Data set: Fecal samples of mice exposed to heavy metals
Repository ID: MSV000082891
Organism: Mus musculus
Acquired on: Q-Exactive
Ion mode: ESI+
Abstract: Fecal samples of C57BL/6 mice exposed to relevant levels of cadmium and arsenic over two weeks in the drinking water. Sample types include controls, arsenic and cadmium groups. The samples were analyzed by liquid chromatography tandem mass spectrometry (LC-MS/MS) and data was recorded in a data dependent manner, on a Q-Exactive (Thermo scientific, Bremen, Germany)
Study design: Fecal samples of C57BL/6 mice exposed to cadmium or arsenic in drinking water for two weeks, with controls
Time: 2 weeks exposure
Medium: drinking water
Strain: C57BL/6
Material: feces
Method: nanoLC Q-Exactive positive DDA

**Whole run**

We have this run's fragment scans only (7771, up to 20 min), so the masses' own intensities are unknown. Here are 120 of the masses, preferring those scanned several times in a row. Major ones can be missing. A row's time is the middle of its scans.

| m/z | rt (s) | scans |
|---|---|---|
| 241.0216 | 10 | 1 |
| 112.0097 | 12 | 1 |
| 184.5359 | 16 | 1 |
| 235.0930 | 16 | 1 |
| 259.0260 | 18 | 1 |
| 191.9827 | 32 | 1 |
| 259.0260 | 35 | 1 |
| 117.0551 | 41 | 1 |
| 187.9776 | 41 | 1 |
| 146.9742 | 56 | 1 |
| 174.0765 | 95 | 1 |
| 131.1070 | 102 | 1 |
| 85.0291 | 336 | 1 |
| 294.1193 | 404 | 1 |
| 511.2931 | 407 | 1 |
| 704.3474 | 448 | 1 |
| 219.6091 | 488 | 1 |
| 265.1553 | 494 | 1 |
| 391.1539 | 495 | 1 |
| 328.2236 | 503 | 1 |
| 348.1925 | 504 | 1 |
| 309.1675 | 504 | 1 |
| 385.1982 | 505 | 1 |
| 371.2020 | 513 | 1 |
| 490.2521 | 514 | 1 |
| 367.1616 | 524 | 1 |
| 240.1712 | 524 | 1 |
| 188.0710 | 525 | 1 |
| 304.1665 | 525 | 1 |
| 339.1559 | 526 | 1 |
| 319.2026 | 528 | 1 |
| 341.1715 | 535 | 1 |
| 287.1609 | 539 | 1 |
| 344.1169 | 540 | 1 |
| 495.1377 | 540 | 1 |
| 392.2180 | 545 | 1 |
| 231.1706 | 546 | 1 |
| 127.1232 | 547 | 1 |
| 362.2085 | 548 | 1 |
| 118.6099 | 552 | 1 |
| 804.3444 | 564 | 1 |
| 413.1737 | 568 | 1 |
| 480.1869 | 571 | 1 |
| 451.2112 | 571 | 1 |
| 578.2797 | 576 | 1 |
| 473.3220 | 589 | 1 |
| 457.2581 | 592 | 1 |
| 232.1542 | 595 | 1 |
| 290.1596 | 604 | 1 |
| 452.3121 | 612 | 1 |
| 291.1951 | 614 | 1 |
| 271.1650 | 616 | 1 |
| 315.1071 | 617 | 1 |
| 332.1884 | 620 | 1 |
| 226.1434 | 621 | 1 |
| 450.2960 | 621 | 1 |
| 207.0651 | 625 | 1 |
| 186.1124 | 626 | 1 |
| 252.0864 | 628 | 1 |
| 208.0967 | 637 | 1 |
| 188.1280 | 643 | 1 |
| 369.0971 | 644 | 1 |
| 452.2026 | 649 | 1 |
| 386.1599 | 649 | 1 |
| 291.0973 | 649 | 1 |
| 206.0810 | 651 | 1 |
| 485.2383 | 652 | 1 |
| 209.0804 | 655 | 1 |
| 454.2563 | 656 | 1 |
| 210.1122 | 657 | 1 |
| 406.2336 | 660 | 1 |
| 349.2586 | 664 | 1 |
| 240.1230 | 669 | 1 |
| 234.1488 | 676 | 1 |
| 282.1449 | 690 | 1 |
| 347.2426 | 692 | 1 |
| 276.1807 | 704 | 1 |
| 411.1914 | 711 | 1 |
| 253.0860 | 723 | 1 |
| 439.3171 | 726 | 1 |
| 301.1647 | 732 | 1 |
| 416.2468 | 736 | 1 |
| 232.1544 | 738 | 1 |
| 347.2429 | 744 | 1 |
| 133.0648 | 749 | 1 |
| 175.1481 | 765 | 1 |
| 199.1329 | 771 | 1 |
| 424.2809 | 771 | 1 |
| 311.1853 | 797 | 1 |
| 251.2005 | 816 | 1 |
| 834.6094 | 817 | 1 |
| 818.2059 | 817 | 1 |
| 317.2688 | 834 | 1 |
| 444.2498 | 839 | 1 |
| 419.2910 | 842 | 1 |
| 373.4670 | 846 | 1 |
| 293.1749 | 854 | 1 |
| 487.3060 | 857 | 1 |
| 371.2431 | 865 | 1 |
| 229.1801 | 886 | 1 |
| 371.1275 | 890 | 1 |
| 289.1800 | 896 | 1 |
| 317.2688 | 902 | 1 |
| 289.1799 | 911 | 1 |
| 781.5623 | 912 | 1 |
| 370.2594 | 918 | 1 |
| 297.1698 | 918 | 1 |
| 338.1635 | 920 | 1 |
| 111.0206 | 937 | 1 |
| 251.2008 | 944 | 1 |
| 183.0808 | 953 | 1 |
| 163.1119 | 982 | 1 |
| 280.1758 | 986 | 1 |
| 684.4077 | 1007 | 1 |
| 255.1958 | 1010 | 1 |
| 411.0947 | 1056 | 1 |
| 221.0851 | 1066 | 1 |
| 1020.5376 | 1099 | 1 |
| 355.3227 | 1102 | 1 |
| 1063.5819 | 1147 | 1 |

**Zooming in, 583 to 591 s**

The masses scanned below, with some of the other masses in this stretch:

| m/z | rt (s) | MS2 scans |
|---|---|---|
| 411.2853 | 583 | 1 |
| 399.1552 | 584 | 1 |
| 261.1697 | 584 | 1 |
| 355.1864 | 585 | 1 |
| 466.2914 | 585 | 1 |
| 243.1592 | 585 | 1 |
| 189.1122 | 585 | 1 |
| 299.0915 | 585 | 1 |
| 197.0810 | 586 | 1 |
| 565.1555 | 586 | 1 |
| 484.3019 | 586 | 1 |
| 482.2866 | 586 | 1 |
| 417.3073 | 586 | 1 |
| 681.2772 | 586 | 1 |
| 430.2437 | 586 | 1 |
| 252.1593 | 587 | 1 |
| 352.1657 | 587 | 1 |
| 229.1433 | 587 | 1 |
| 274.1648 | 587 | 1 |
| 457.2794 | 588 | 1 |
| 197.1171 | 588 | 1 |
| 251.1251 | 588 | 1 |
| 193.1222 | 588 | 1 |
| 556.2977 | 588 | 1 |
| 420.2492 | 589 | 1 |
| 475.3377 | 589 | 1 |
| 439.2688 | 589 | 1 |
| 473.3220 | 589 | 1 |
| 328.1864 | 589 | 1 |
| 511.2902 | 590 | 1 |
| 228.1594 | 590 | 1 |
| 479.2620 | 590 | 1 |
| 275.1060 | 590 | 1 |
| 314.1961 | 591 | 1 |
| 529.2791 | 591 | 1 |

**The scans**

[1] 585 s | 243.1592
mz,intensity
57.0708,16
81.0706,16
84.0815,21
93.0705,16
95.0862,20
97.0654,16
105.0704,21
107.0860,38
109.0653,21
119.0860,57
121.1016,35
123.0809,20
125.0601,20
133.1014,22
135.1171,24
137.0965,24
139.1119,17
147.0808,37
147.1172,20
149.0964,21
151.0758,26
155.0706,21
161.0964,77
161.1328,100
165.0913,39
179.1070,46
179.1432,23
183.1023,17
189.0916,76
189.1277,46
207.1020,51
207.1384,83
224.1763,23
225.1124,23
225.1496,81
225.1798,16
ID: Ion C13H23O4+; neutral C13H22O4, RDBE 3; structure open.
Fragment ions: 57.0708: C4H9+; 81.0706: C6H9+; 93.0705: C7H9+; 95.0862: C7H11+; 97.0654: C6H9O+; 105.0704: C8H9+; 107.0860: C8H11+; 109.0653: C7H9O+; 119.0860: C9H11+; 121.1016: C9H13+; 123.0809: C8H11O+; 125.0601: C7H9O2+; 133.1014: C10H13+; 135.1171: C10H15+; 137.0965: C9H13O+; 139.1119: C9H15O+; 147.0808: C10H11O+; 147.1172: C11H15+; 149.0964: C10H13O+; 155.0706: C8H11O3+ (loss of C5H12O); 161.0964: C11H13O+; 161.1328: C12H17+; 165.0913: C10H13O2+; 179.1070: C11H15O2+; 179.1432: C12H19O+ (loss of CH2O2 + H2O); 183.1023: C10H15O3+ (loss of C3H8O); 189.1277: C13H17O+ (loss of 3 H2O); 207.1384: C13H19O2+ (loss of 2 H2O); 225.1496: C13H21O3+ (loss of H2O)

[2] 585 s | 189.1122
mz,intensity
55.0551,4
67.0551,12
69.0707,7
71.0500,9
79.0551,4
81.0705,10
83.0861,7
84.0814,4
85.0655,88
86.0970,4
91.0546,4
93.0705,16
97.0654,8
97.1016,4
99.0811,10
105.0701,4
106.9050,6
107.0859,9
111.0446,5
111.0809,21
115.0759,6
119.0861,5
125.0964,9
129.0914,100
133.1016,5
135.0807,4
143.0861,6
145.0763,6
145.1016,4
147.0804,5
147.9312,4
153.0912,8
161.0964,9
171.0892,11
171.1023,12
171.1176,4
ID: Ion formula C9H17O4+; adduct and structure open.
Fragment ions: 55.0551: C4H7+; 67.0551: C5H7+; 69.0707: C5H9+; 71.0500: C4H7O+; 81.0705: C6H9+; 83.0861: C6H11+; 85.0655: C5H9O+; 91.0546: C7H7+; 93.0705: C7H9+; 97.0654: C6H9O+ (loss of C3H8O3); 97.1016: C7H13+ (loss of C2H4O4); 99.0811: C6H11O+ (loss of C3H6O3); 105.0701: C8H9+; 107.0859: C8H11+; 111.0446: C6H7O2+; 111.0809: C7H11O+ (loss of C2H6O3); 115.0759: C6H11O2+ (loss of C3H6O2); 125.0964: C8H13O+ (loss of CH2O2 + H2O); 129.0914: C7H13O2+ (loss of C2H4O2); 153.0912: C9H13O2+ (loss of 2 H2O); 171.1023: C9H15O3+ (loss of H2O)

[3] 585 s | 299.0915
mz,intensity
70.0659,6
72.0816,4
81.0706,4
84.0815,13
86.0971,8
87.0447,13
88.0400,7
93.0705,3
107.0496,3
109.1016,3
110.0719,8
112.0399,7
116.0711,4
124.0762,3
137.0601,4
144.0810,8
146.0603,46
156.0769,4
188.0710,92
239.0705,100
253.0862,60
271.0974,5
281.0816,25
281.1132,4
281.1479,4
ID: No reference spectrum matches. No confident formula. Losses from the precursor: H2O to 281.0816, CH2O2 to 253.0862, C2H4O2 to 239.0705. Fragments with one fitting formula: 144.0810 C10H10N+, 112.0399 C5H6NO2+, 88.0400 C3H6NO2+, 87.0447 C4H7O2+, 86.0971 C5H12N+, 84.0815 C5H10N+, 70.0659 C4H8N+.

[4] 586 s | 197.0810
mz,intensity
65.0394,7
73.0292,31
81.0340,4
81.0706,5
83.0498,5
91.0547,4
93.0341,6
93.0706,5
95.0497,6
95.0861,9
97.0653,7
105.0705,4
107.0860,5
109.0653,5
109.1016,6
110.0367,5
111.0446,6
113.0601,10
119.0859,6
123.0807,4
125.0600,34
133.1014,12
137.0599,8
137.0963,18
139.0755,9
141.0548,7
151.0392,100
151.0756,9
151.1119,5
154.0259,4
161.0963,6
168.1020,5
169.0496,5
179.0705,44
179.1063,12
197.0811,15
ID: Tentatively beta-Hydroxypropiovanillone, COc1cc(C(=O)CCO)ccc1O or a related isomer (C10H12O4, [M+H]+). Likely class: Organooxygen compounds.
Structure candidates for C10H12O4 [M+H]+, most likely first: beta-Hydroxypropiovanillone, COc1cc(C(=O)CCO)ccc1O, p=43%; 3-hydroxy-1-(3-hydroxy-4-methoxyphenyl)propan-1-one, COc1ccc(C(=O)CCO)cc1O, p=3%; not listed, p=54%
Fragment ions: 65.0394: C5H5+; 73.0292: C3H5O2+; 81.0340: C5H5O+; 81.0706: C6H9+; 83.0498: C5H7O+; 93.0341: C6H5O+; 93.0706: C7H9+; 95.0497: C6H7O+; 95.0861: C7H11+; 97.0653: C6H9O+; 107.0860: C8H11+ (loss of C2H2O4); 109.0653: C7H9O+ (loss of C3H4O3); 109.1016: C8H13+ (loss of C2O4); 111.0446: C6H7O2+ (loss of C4H6O2); 113.0601: C6H9O2+ (loss of C4H4O2); 119.0859: C9H11+ (loss of CH2O4); 125.0600: C7H9O2+ (loss of C3H4O2); 137.0599: C8H9O2+ (loss of C2H4O2); 139.0755: C8H11O2+ (loss of C2H2O2); 141.0548: C7H9O3+ (loss of C3H4O); 151.0392: C8H7O3+ (loss of C2H6O); 151.0756: C9H11O2+ (loss of CH2O2); 169.0496: C8H9O4+ (loss of C2H4); 179.0705: C10H11O3+ (loss of H2O); 197.0811: precursor

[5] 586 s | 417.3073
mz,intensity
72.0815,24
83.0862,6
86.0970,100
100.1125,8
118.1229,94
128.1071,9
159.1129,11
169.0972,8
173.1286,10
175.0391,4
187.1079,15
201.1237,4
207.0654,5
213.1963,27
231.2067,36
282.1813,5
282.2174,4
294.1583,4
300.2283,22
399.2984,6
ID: Likely formula C20H40N4O5 ([M+H]+, ion C20H41N4O5+). Likely class: Polypeptides.
Fragment ions: 72.0815: C4H10N+; 83.0862: C6H11+; 86.0970: C5H12N+; 100.1125: C6H14N+; 118.1229: C6H16NO+; 128.1071: C7H14NO+; 159.1129: C7H15N2O2+; 169.0972: C8H13N2O2+; 173.1286: C8H17N2O2+; 175.0391: C10H7O3+; 187.1079: C8H15N2O3+; 201.1237: C9H17N2O3+; 207.0654: C11H11O4+; 213.1963: C12H25N2O+; 231.2067: C12H27N2O2+; 282.2174: C15H28N3O2+; 300.2283: C15H30N3O3+; 399.2984: C20H39N4O4+ (loss of H2O)

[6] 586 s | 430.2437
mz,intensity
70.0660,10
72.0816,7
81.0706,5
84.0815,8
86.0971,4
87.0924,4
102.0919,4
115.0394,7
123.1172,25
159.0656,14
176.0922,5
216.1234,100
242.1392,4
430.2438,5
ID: [M+H]+ of C21H35NO8, probably COC(=O)CCC(=O)OCCN1C(C)(C)CC(OC(=O)CCC(=O)OC)CC1(C)C.
Structure candidates for C21H35NO8 [M+H]+, most likely first: COC(=O)CCC(=O)OCCN1C(C)(C)CC(OC(=O)CCC(=O)OC)CC1(C)C, p=75%; not listed, p=25%
Fragment ions: 70.0660: C4H8N+; 72.0816: C4H10N+; 81.0706: C6H9+; 84.0815: C5H10N+ tetrahydropyridinium (piperidine type); 86.0971: C5H12N+; 102.0919: C5H12NO+; 115.0394: C5H7O3+; 123.1172: C9H15+; 159.0656: C7H11O4+; 176.0922: C7H14NO4+; 216.1234: C10H18NO4+; 242.1392: C12H20NO4+; 430.2438: precursor

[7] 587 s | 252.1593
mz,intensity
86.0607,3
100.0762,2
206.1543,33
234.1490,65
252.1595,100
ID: Likely formula C14H21NO3 ([M+H]+, ion C14H22NO3+).
Structure candidates for C14H21NO3 [M+H]+, most likely first: CC(C)CC(NCCc1ccc(O)cc1)C(=O)O, p=10%; 8-(5-hydroxy-6-methyl-2-pyridinyl)octanoic acid, Cc1nc(CCCCCCCC(=O)O)ccc1O, p=6%; 2-[(2-hydroxy-2-phenylethyl)amino]-4-methylpentanoic acid, CC(C)CC(NCC(O)c1ccccc1)C(=O)O, p=5%; not listed, p=79%
Fragment ions: 86.0607: C4H8NO+; 206.1543: C13H20NO+ (loss of CH2O2); 234.1490: C14H20NO2+ (loss of H2O); 252.1595: precursor

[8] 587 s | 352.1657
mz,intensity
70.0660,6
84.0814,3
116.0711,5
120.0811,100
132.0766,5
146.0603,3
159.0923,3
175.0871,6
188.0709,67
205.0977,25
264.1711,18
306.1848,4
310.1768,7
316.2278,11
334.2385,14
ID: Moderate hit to H-phe-trp-oh, c1(CC(NC(=O)C(N)Cc2ccccc2)C(=O)O)c[nH]c2ccccc12; C20H21N3O3 as [M+H]+. The formula is firmer than the structure.
Fragment ions: 120.0811: C8H10N+; 146.0603: C9H8NO+; 159.0923: C10H11N2+; 175.0871: C10H11N2O+; 188.0709: C11H10NO2+; 205.0977: C11H13N2O2+

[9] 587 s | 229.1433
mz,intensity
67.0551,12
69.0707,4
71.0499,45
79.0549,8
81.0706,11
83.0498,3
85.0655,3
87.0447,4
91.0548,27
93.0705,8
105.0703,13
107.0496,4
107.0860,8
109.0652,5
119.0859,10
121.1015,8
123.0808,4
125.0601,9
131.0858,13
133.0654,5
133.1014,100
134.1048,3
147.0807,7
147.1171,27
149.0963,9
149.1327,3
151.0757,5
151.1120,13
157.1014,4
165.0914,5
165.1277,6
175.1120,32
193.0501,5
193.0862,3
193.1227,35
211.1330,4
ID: Likely formula C12H20O4 ([M+H]+, ion C12H21O4+).
Fragment ions: 67.0551: C5H7+; 71.0499: C4H7O+; 79.0549: C6H7+; 81.0706: C6H9+; 91.0548: C7H7+; 93.0705: C7H9+; 105.0703: C8H9+; 107.0860: C8H11+; 109.0652: C7H9O+; 119.0859: C9H11+; 121.1015: C9H13+; 123.0808: C8H11O+; 125.0601: C7H9O2+; 131.0858: C10H11+; 133.0654: C9H9O+; 133.1014: C10H13+; 147.0807: C10H11O+; 147.1171: C11H15+; 149.0963: C10H13O+; 151.0757: C9H11O2+; 151.1120: C10H15O+ (loss of C2H6O3); 165.0914: C10H13O2+; 165.1277: C11H17O+ (loss of CH2O2 + H2O); 175.1120: C12H15O+ (loss of 3 H2O); 193.1227: C12H17O2+ (loss of 2 H2O)

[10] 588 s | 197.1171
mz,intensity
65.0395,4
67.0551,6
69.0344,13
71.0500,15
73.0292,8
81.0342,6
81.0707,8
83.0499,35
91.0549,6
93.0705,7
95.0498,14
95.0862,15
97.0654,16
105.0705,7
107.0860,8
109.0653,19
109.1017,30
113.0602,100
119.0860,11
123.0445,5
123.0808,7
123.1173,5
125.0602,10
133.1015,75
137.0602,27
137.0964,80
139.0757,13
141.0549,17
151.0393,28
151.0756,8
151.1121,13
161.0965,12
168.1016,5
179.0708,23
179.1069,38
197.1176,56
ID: Likely formula C11H16O3 ([M+H]+, ion C11H17O3+).
Structure candidates for C11H16O3 [M+H]+, most likely first: Loliolide, CC1(C)CC(O)CC2(C)OC(=O)C=C12, p=6%; 3-Oxo-2(R)-(2Z)2-penten-1(R)-yl-cyclopentaneacetic acid, CC=CCC1CC(=O)CC1CC(=O)O, p=4%; not listed, p=90%
Fragment ions: 65.0395: C5H5+; 67.0551: C5H7+; 69.0344: C4H5O+; 71.0500: C4H7O+; 73.0292: C3H5O2+; 81.0342: C5H5O+; 81.0707: C6H9+; 83.0499: C5H7O+; 91.0549: C7H7+; 93.0705: C7H9+; 95.0498: C6H7O+; 95.0862: C7H11+; 97.0654: C6H9O+; 105.0705: C8H9+ (loss of C3H8O3); 107.0860: C8H11+ (loss of C3H6O3); 109.0653: C7H9O+ (loss of C4H8O2); 109.1017: C8H13+ (loss of C3H4O3); 113.0602: C6H9O2+ (loss of C5H8O); 119.0860: C9H11+ (loss of C2H6O3); 123.0445: C7H7O2+ (loss of C4H10O); 123.0808: C8H11O+ (loss of C3H6O2); 123.1173: C9H15+ (loss of C2H2O3); 125.0602: C7H9O2+ (loss of C4H8O); 133.1015: C10H13+ (loss of CH2O2 + H2O); 137.0602: C8H9O2+ (loss of C3H8O); 137.0964: C9H13O+ (loss of C2H4O2); 139.0757: C8H11O2+ (loss of C3H6O); 141.0549: C7H9O3+ (loss of C4H8); 151.0756: C9H11O2+ (loss of C2H6O); 151.1121: C10H15O+ (loss of CH2O2); 161.0965: C11H13O+ (loss of 2 H2O); 179.1069: C11H15O2+ (loss of H2O); 197.1176: precursor

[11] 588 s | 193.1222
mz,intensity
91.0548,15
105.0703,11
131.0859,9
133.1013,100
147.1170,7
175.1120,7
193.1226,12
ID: Ion formula C12H17O2+; adduct and structure open.
Fragment ions: 91.0548: C7H7+; 105.0703: C8H9+ (loss of C4H8O2); 131.0859: C10H11+ (loss of C2H6O2); 133.1013: C10H13+ (loss of C2H4O2); 147.1170: C11H15+ (loss of CH2O2); 175.1120: C12H15O+ (loss of H2O); 193.1226: precursor

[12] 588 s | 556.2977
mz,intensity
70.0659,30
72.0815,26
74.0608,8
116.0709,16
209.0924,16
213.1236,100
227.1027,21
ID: Ion formula C25H42N5O9+; adduct and structure open.
Fragment ions: 70.0659: C4H8N+; 72.0815: C4H10N+; 74.0608: C3H8NO+; 116.0709: C5H10NO2+; 209.0924: C10H13N2O3+; 213.1236: C10H17N2O3+; 227.1027: C10H15N2O4+

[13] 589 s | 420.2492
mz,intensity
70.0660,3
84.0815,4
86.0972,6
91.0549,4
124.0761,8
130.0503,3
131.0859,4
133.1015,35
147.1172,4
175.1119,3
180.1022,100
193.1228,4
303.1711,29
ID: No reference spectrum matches. Candidate ion formulas, none certain: C22H34N3O5+, score 0.29. Fragments with one fitting formula: 133.1015 C10H13+, 86.0972 C5H12N+.

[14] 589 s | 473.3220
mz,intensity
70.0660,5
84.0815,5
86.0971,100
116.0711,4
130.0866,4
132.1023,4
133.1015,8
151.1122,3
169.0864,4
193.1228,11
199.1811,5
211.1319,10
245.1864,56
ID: Tentative composition C24H45N2O7+.
Fragment ions: 70.0660: C4H8N+; 84.0815: C5H10N+; 86.0971: C5H12N+; 130.0866: C6H12NO2+; 132.1023: C6H14NO2+; 133.1015: C10H13+; 193.1228: C12H17O2+; 199.1811: C11H23N2O+; 245.1864: C12H25N2O3+

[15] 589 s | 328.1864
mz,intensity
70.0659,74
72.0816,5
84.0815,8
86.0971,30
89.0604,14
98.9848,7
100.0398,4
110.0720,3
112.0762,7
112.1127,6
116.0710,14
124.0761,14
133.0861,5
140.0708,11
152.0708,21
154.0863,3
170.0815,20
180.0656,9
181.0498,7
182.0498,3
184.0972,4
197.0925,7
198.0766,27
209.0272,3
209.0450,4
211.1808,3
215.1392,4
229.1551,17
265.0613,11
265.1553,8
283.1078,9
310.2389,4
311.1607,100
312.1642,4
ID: Ion formula C15H26N3O5+; adduct and structure open.
Fragment ions: 70.0659: C4H8N+; 72.0816: C4H10N+; 84.0815: C5H10N+; 86.0971: C5H12N+; 89.0604: C4H9O2+; 100.0398: C4H6NO2+; 112.0762: C6H10NO+; 112.1127: C7H14N+; 116.0710: C5H10NO2+; 124.0761: C7H10NO+; 133.0861: C6H13O3+; 140.0708: C7H10NO2+; 152.0708: C8H10NO2+; 170.0815: C8H12NO3+; 180.0656: C9H10NO3+; 181.0498: C9H9O4+; 184.0972: C9H14NO3+; 197.0925: C9H13N2O3+; 198.0766: C9H12NO4+; 215.1392: C10H19N2O3+; 229.1551: C11H21N2O3+ (loss of C4H5NO2); 265.1553: C14H21N2O3+ (loss of CH5NO2); 311.1607: C15H23N2O5+ (loss of NH3)

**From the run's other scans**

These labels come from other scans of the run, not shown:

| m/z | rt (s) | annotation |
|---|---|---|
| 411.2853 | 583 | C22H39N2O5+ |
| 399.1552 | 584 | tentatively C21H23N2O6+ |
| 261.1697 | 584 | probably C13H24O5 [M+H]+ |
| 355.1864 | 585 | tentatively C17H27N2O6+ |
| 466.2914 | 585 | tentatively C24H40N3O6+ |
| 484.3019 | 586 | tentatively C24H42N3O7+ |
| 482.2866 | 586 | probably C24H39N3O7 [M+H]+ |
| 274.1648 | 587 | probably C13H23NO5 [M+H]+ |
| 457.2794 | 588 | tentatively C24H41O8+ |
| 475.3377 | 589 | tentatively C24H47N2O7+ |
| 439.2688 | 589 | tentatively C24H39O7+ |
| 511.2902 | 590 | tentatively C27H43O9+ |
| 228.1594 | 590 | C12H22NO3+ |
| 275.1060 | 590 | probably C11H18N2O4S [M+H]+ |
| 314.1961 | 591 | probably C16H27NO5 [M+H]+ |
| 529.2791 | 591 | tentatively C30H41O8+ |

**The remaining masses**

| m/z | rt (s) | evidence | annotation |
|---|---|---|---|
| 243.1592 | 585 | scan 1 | C13H23O4+ |
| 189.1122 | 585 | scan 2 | C9H17O4+ |
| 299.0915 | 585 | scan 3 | not assigned |
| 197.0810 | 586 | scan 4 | tentatively beta-Hydroxypropiovanillone or an isomer, C10H12O4 [M+H]+ |
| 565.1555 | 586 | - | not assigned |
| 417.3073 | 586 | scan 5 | probably C20H40N4O5 [M+H]+ |
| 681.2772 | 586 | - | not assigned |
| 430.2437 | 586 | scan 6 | likely COC(=O)CCC(=O)OCCN1C(C)(C)CC(OC(=O)CCC(=O)OC)CC1(C)C, C21H35NO8 [M+H]+, usually a lab contaminant |
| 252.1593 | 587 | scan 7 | probably C14H21NO3 [M+H]+ |
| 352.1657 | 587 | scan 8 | tentatively H-phe-trp-oh or an isomer, C20H21N3O3 [M+H]+ |
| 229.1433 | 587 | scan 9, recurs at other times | probably C12H20O4 [M+H]+ (perhaps background, or a peak's tail) |
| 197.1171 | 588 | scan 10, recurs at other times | probably C11H16O3 [M+H]+ (perhaps background, or a peak's tail) |
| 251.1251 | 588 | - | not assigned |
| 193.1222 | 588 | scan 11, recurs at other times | C12H17O2+ (perhaps background, or a peak's tail) |
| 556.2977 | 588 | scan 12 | C25H42N5O9+ |
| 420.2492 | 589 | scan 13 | not assigned |
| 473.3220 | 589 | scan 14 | tentatively C24H45N2O7+ |
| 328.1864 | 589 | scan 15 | C15H26N3O5+ |
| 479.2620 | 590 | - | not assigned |